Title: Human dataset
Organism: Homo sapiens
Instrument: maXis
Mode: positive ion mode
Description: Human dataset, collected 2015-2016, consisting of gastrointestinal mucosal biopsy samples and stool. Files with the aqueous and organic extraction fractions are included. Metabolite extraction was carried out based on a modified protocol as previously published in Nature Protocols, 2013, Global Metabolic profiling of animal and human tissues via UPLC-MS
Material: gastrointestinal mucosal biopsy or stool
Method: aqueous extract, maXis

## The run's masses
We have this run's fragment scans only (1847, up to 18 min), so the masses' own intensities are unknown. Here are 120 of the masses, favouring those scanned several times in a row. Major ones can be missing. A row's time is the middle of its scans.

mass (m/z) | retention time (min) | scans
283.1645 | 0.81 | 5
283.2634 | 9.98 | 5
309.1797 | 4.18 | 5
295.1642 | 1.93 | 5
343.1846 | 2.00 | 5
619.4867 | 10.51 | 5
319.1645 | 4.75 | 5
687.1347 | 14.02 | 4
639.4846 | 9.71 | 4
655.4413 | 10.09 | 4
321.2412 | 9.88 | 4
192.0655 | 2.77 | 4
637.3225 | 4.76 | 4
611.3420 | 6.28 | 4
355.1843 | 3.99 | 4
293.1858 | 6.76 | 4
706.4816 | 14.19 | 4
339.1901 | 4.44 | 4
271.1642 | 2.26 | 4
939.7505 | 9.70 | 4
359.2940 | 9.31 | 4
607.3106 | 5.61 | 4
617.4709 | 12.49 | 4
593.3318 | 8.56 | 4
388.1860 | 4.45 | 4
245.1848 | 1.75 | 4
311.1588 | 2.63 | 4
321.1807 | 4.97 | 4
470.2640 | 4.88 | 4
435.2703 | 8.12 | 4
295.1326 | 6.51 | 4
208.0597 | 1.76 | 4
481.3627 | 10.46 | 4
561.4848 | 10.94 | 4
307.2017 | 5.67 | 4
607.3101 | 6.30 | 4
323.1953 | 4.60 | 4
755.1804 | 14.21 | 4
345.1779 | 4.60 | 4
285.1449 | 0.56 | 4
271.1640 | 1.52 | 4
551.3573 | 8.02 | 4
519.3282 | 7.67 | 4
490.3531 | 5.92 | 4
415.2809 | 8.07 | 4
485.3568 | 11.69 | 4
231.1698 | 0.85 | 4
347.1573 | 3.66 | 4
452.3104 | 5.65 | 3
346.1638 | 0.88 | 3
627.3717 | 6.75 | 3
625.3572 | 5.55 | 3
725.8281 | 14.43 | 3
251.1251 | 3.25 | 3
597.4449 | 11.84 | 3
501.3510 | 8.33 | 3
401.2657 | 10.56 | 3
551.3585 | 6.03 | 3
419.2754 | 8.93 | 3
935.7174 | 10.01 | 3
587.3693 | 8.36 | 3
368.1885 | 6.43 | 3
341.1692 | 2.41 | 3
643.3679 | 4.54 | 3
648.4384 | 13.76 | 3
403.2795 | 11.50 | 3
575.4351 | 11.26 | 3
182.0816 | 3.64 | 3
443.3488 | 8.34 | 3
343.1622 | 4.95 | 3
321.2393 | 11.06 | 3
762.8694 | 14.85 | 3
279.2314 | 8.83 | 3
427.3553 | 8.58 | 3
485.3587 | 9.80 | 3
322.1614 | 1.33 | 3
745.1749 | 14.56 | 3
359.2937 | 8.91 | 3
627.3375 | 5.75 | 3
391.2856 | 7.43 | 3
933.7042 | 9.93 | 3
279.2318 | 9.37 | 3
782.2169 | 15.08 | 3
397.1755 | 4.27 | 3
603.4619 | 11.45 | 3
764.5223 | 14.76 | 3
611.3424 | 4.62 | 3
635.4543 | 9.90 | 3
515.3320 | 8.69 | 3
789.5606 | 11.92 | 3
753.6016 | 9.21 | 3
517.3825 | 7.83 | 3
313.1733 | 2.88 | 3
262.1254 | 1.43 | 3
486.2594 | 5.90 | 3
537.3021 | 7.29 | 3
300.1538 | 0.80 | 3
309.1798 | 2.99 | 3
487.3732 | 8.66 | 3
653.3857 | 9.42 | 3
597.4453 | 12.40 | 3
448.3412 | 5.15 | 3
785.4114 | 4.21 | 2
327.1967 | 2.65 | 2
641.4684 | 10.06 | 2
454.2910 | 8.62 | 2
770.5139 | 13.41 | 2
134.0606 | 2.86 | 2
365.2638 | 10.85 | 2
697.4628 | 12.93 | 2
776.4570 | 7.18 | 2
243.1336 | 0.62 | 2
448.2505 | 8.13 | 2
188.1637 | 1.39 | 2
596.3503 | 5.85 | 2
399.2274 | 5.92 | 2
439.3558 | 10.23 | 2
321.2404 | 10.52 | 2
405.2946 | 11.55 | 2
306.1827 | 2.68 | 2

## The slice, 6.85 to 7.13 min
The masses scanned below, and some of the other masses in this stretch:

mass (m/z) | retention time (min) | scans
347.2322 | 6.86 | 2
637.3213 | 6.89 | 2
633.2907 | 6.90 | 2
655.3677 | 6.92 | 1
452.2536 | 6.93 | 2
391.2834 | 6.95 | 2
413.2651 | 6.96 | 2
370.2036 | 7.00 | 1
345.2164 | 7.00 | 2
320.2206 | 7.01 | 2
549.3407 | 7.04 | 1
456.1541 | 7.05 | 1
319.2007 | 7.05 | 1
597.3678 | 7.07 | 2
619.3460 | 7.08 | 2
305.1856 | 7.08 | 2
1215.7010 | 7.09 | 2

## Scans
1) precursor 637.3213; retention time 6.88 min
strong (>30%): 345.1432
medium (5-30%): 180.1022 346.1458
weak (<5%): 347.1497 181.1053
Tentative composition C34H45N4O8+. Confidence 0.64.
Fragment ions:
- m/z 180.1022 C10H14NO2+

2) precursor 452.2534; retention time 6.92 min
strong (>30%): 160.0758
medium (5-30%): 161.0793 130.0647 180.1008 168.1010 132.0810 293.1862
Tentative composition C26H34N3O4+. Confidence 0.81.
Fragment ions:
- m/z 130.0647 C9H8N+
- m/z 132.0810 C9H10N+
- m/z 160.0758 C10H10NO+
- m/z 168.1010 C9H14NO2+
- m/z 180.1008 C10H14NO2+
- m/z 293.1862 C16H25N2O3+ (C10H9NO lost)

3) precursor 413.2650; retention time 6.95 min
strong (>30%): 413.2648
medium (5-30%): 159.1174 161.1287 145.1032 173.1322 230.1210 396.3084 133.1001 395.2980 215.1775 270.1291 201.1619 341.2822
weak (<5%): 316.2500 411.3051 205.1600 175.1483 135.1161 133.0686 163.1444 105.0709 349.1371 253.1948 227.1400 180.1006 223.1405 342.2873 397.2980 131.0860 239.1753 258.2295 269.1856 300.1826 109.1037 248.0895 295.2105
Tentative composition C24H38NaO4+.

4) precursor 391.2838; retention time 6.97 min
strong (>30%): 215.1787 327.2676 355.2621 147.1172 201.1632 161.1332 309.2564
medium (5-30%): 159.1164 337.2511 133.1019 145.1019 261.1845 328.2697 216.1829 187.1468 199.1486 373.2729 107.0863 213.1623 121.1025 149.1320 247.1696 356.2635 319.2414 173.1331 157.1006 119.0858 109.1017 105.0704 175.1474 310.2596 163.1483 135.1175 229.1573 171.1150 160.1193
Neutral formula C24H38O4 ([M+H]+); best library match 12-Ketolithocholic acid, SMILES CC(CCC(=O)O)C1CCC2C3CCC4CC(O)CCC4(C)C3CC(=O)C12C. Isomers are not excluded.
Fragment ions:
- m/z 105.0704 C8H9+
- m/z 107.0863 C8H11+
- m/z 109.1017 C8H13+
- m/z 119.0858 C9H11+
- m/z 121.1025 C9H13+
- m/z 133.1019 C10H13+
- m/z 135.1175 C10H15+
- m/z 145.1019 C11H13+
- m/z 147.1172 C11H15+
- m/z 149.1320 C11H17+
- m/z 157.1006 C12H13+
- m/z 159.1164 C12H15+
- m/z 161.1332 C12H17+
- m/z 163.1483 C12H19+
- m/z 173.1331 C13H17+
- m/z 175.1474 C13H19+
- m/z 187.1468 C14H19+
- m/z 199.1486 C15H19+ (C9H20O4 lost)
- m/z 201.1632 C15H21+ (C9H18O4 lost)
- m/z 213.1623 C16H21+ (C8H18O4 lost)
- m/z 215.1787 C16H23+ (C8H16O4 lost)
- m/z 229.1573 C16H21O+ (C8H18O3 lost)
- m/z 247.1696 C16H23O2+ (C8H16O2 lost)
- m/z 261.1845 C17H25O2+ (C7H14O2 lost)
- m/z 309.2564 C23H33+
- m/z 319.2414 C24H31+
- m/z 327.2676 C23H35O+ (CH2O2 + H2O lost)
- m/z 337.2511 C24H33O+ (3 H2O lost)
- m/z 355.2621 C24H35O2+ (2 H2O lost)
- m/z 373.2729 C24H37O3+ (H2O lost)

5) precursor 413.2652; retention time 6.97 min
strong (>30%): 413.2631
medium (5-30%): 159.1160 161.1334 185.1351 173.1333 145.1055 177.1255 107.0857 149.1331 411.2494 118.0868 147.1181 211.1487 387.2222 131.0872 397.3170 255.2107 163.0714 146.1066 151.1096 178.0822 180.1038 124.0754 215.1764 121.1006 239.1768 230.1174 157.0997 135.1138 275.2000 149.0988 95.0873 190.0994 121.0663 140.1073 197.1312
Elutes with scan 4, and the two masses fit one molecule, C24H38O4, as [M+H]+ there and [M+Na]+ here. So this ion is probably C24H38NaO4+.
Possible structures for C24H38O4 [M+Na]+ (probability):
- Apocholic acid, CC(CCC(=O)O)C1CCC2=C3CCC4CC(O)CCC4(C)C3CC(O)C21C 12%
- 3beta,6beta-Dihydroxychol-4-en-24-oic Acid, CC(CCC(=O)O)C1CCC2C3CC(O)C4=CC(O)CCC4(C)C3CCC12C 4%
- something else 84%
Fragment ions:
- m/z 107.0857 C8H11+
- m/z 121.1006 C9H13+
- m/z 147.1181 C11H15+
- m/z 149.1331 C11H17+
- m/z 151.1096 C8H16NaO+
- m/z 159.1160 C12H15+
- m/z 161.1334 C12H17+
- m/z 173.1333 C13H17+
- m/z 177.1255 C10H18NaO+
- m/z 190.0994 C12H14O2+•
- m/z 211.1487 C16H19+
- m/z 255.2107 C19H27+ (C5H11NaO4 lost)
- m/z 413.2631 C24H38NaO4+ (precursor)

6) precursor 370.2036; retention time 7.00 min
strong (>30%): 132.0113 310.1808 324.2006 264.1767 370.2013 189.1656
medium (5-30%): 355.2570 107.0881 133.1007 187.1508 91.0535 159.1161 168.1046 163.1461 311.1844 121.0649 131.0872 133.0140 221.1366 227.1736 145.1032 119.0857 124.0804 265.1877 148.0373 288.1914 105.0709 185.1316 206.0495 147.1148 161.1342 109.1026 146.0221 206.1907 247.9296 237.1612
Tentative composition C19H32NO4S+. A better scan would help confirm this. Confidence 0.81.
Fragment ions:
- m/z 91.0535 C7H7+
- m/z 105.0709 C8H9+
- m/z 119.0857 C9H11+
- m/z 121.0649 C8H9O+
- m/z 132.0113 C4H6NO2S+
- m/z 133.1007 C10H13+
- m/z 159.1161 C12H15+
- m/z 185.1316 C14H17+
- m/z 187.1508 C11H23S+ (C8H9NO4 lost)
- m/z 206.0495 C7H12NO4S+ (C12H20 lost)
- m/z 206.1907 C14H24N+ (C5H8O4S lost)
- m/z 265.1877 C16H27NS+•
- m/z 324.2006 C18H30NO2S+ (CH2O2 lost)
- m/z 370.2013 C19H32NO4S+ (precursor)

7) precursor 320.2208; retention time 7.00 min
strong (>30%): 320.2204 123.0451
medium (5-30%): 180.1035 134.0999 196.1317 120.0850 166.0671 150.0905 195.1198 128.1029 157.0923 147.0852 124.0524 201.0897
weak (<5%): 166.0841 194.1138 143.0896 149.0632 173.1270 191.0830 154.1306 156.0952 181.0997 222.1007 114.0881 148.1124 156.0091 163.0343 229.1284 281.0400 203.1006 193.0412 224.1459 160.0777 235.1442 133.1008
C19H30NO3+; most likely C19H29NO3 as [M+H]+. No structure assigned.

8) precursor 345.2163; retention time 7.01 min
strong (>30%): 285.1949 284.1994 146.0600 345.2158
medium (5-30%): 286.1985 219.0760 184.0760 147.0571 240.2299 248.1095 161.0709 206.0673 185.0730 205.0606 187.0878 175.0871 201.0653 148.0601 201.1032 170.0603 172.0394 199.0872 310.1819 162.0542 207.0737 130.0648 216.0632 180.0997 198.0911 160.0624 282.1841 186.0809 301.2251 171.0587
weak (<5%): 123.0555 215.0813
C20H29N2O3+; most likely C20H28N2O3 as [M+H]+. No structure assigned. Confidence 0.83.
Fragment ions:
- m/z 123.0555 C6H7N2O+
- m/z 130.0648 C9H8N+
- m/z 146.0600 C9H8NO+ (C11H21NO2 lost)
- m/z 161.0709 C9H9N2O+ (C11H20O2 lost)
- m/z 162.0542 C9H8NO2+ (C11H21NO lost)
- m/z 170.0603 C11H8NO+ (C9H21NO2 lost)
- m/z 172.0394 C10H6NO2+ (C10H23NO lost)
- m/z 175.0871 C10H11N2O+ (C10H18O2 lost)
- m/z 184.0760 C12H10NO+ (C8H19NO2 lost)
- m/z 187.0878 C11H11N2O+ (C9H18O2 lost)
- m/z 198.0911 C13H12NO+ (C7H17NO2 lost)
- m/z 199.0872 C12H11N2O+ (C8H18O2 lost)
- m/z 201.0653 C11H9N2O2+ (C9H20O lost)
- m/z 201.1032 C12H13N2O+ (C8H16O2 lost)
- m/z 205.0606 C10H9N2O3+ (C10H20 lost)
- m/z 206.0673 C10H10N2O3+•
- m/z 215.0813 C12H11N2O2+ (C8H18O lost)
- m/z 219.0760 C11H11N2O3+ (C9H18 lost)
- m/z 282.1841 C19H24NO+ (CH5NO2 lost)
- m/z 284.1994 C19H26NO+ (CH3NO2 lost)
- m/z 285.1949 C18H25N2O+ (C2H4O2 lost)
- m/z 310.1819 C20H24NO2+ (H2O + NH3 lost)
- m/z 345.2158 C20H29N2O3+ (precursor)

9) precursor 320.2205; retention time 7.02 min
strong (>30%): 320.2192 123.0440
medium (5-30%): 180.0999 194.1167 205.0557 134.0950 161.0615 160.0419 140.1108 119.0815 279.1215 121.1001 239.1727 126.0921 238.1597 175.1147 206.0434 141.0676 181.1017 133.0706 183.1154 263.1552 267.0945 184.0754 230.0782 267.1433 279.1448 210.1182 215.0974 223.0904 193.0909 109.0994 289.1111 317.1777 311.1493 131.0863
Low-mass fragments fit 131.0863 C10H11+, 126.0921 C7H12NO+. No formula scored well. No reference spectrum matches.

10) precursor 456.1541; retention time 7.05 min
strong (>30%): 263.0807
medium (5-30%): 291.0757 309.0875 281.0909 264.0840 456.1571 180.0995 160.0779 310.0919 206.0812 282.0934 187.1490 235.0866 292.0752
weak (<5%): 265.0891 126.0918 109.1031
C26H22N3O5+; most likely C26H21N3O5 as [M+H]+. No structure assigned. Confidence 0.87.
Possible structures for C26H21N3O5 [M+H]+ (probability):
- O=C(NC(Cc1ccccc1)C(=O)O)c1cc2c([nH]c3ccccc32)c(-c2ccc(CO)o2)n1 (in silico) 21%
- something else 79%
Fragment ions:
- m/z 126.0918 C7H12NO+
- m/z 206.0812 C11H12NO3+
- m/z 235.0866 C15H11N2O+
- m/z 263.0807 C16H11N2O2+ (C10H11NO3 lost)
- m/z 281.0909 C16H13N2O3+ (C10H9NO2 lost)
- m/z 291.0757 C17H11N2O3+ (C9H11NO2 lost)
- m/z 309.0875 C17H13N2O4+ (C9H9NO lost)
- m/z 456.1571 C26H22N3O5+ (precursor)

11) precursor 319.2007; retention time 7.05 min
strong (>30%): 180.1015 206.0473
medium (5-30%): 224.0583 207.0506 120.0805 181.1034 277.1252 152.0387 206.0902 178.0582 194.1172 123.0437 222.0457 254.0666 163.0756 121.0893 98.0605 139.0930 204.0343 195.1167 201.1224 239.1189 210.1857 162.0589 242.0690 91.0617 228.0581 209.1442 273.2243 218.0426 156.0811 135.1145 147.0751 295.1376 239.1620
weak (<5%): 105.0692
C18H27N2O3+; most likely C18H26N2O3 as [M+H]+. No structure assigned. Confidence 0.86.
Fragment ions:
- m/z 98.0605 C5H8NO+
- m/z 105.0692 C8H9+
- m/z 120.0805 C8H10N+ (C10H17NO3 lost)
- m/z 123.0437 C7H7O2+ (C11H20N2O lost)
- m/z 156.0811 C11H10N+ (C7H17NO3 lost)
- m/z 163.0756 C10H11O2+ (C8H16N2O lost)
- m/z 180.1015 C10H14NO2+ (C8H13NO lost)
- m/z 194.1172 C11H16NO2+ (C7H11NO lost)
- m/z 195.1167 C15H15+
- m/z 201.1224 C9H17N2O3+ (C9H10 lost)
- m/z 210.1857 C13H24NO+ (C5H3NO2 lost)
- m/z 239.1189 C15H15N2O+

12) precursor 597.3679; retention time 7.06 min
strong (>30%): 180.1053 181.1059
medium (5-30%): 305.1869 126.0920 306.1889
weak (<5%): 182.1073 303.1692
The ion is C33H49N4O6+.

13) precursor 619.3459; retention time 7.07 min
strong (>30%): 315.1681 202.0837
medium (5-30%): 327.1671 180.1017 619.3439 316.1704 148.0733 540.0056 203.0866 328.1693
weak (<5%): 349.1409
Likely Stercobilinogen, CCC1C(=O)NC(Cc2[nH]c(Cc3[nH]c(CC4NC(=O)C(C)C4CC)c(C)c3CCC(=O)O)c(CCC(=O)O)c2C)C1C (C33H48N4O6, [M+Na]+). Confidence 0.70.
Possible structures for C33H48N4O6 [M+Na]+ (probability):
- Stercobilinogen, CCC1C(=O)NC(Cc2[nH]c(Cc3[nH]c(CC4NC(=O)C(C)C4CC)c(C)c3CCC(=O)O)c(CCC(=O)O)c2C)C1C 70%
- something else 30%
Fragment ions:
- m/z 148.0733 C7H11NNaO+
- m/z 180.1017 C10H14NO2+
- m/z 619.3439 C33H48N4NaO6+ (precursor)

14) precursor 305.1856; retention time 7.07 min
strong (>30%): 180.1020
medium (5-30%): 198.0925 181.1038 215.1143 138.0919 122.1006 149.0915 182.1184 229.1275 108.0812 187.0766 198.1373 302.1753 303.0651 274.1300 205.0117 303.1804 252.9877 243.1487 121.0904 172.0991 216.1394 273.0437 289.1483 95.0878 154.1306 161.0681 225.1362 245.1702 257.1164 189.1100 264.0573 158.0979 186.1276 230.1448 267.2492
Tentative composition C17H25N2O3+. Confidence 0.57.
Fragment ions:
- m/z 108.0812 C7H10N+ (C10H15NO3 lost)
- m/z 138.0919 C8H12NO+ (C9H13NO2 lost)
- m/z 149.0915 C5H13N2O3+ (C12H12 lost)
- m/z 172.0991 C11H12N2+•
- m/z 180.1020 C10H14NO2+ (C7H11NO lost)
- m/z 182.1184 C10H16NO2+ (C7H9NO lost)
- m/z 186.1276 C13H16N+ (C4H9NO3 lost)
- m/z 187.0766 C12H11O2+ (C5H14N2O lost)
- m/z 216.1394 C14H18NO+ (C3H7NO2 lost)
- m/z 243.1487 C15H19N2O+ (C2H6O2 lost)

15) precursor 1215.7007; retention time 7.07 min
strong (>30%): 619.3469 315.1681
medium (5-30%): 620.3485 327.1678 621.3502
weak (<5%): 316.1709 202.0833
Elutes with scan 13, and the two masses fit one molecule, C33H48N4O6, as [M+Na]+ there and [2M+Na]+ here. So this ion is probably C66H96N8NaO12+.

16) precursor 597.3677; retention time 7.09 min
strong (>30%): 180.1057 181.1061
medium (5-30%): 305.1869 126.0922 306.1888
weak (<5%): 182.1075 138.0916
Appears at about the same time as scan 13, and together they fit one molecule, C33H48N4O6, as [M+Na]+ there and [M+H]+ here. The ion is then C33H49N4O6+.
Fragment ions:
- m/z 126.0922 C7H12NO+
- m/z 138.0916 C8H12NO+
- m/z 305.1869 C17H25N2O3+

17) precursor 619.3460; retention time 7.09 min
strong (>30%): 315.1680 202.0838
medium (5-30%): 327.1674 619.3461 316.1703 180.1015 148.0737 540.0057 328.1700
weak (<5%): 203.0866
Likely Stercobilinogen, CCC1C(=O)NC(Cc2[nH]c(Cc3[nH]c(CC4NC(=O)C(C)C4CC)c(C)c3CCC(=O)O)c(CCC(=O)O)c2C)C1C (C33H48N4O6, [M+Na]+). Confidence 0.71.
Possible structures for C33H48N4O6 [M+Na]+ (probability):
- Stercobilinogen, CCC1C(=O)NC(Cc2[nH]c(Cc3[nH]c(CC4NC(=O)C(C)C4CC)c(C)c3CCC(=O)O)c(CCC(=O)O)c2C)C1C 71%
- something else 29%
Fragment ions:
- m/z 148.0737 C7H11NNaO+
- m/z 180.1015 C10H14NO2+
- m/z 619.3461 C33H48N4NaO6+ (precursor)

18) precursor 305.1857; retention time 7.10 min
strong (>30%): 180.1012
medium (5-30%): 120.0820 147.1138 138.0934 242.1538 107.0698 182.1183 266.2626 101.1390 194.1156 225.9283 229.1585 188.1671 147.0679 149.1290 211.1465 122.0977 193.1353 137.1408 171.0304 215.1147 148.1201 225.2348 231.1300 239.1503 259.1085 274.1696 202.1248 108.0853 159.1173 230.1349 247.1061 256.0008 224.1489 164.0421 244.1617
Tentative composition C17H25N2O3+. A better scan would help confirm this.

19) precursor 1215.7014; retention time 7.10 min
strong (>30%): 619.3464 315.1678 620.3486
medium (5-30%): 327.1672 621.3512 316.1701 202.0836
Comes out with scan 13, and the two masses fit one molecule, C33H48N4O6, as [M+Na]+ there and [2M+Na]+ here. The ion is then C66H96N8NaO12+.

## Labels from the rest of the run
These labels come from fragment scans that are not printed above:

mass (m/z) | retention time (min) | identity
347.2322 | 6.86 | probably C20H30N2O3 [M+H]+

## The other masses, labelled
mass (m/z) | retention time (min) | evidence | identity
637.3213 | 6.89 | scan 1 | tentatively C34H45N4O8+
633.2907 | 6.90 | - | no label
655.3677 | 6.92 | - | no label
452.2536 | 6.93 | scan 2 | tentatively C26H34N3O4+
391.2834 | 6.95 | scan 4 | putatively 12-Ketolithocholic acid, C24H38O4 [M+H]+
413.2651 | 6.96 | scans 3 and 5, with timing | probably [M+Na]+ of the molecule that gives 391.2834 (putatively 12-Ketolithocholic acid)
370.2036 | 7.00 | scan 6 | tentatively C19H32NO4S+
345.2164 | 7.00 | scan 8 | probably C20H28N2O3 [M+H]+
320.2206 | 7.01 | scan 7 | probably C19H29NO3 [M+H]+
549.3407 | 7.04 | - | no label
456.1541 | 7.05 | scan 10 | probably C26H21N3O5 [M+H]+
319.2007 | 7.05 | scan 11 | probably C18H26N2O3 [M+H]+
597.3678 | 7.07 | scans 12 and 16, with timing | probably [M+H]+ of the molecule that gives 619.3460 (likely Stercobilinogen)
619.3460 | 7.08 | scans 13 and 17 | likely Stercobilinogen, C33H48N4O6 [M+Na]+
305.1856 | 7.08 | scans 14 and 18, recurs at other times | tentatively C17H25N2O3+ (perhaps background, or a peak's tail)
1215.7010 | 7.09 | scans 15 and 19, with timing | probably [2M+Na]+ of the molecule that gives 619.3460 (likely Stercobilinogen)

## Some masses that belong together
- At 6.95 min, 2 masses probably come from one molecule, putatively 12-Ketolithocholic acid (C24H38O4): 391.2834 [M+H]+ and 413.2651 [M+Na]+.
- At 7.08 min, 3 masses probably come from one molecule, likely Stercobilinogen (C33H48N4O6): 619.3460 [M+Na]+, 597.3678 [M+H]+ and 1215.7010 [2M+Na]+.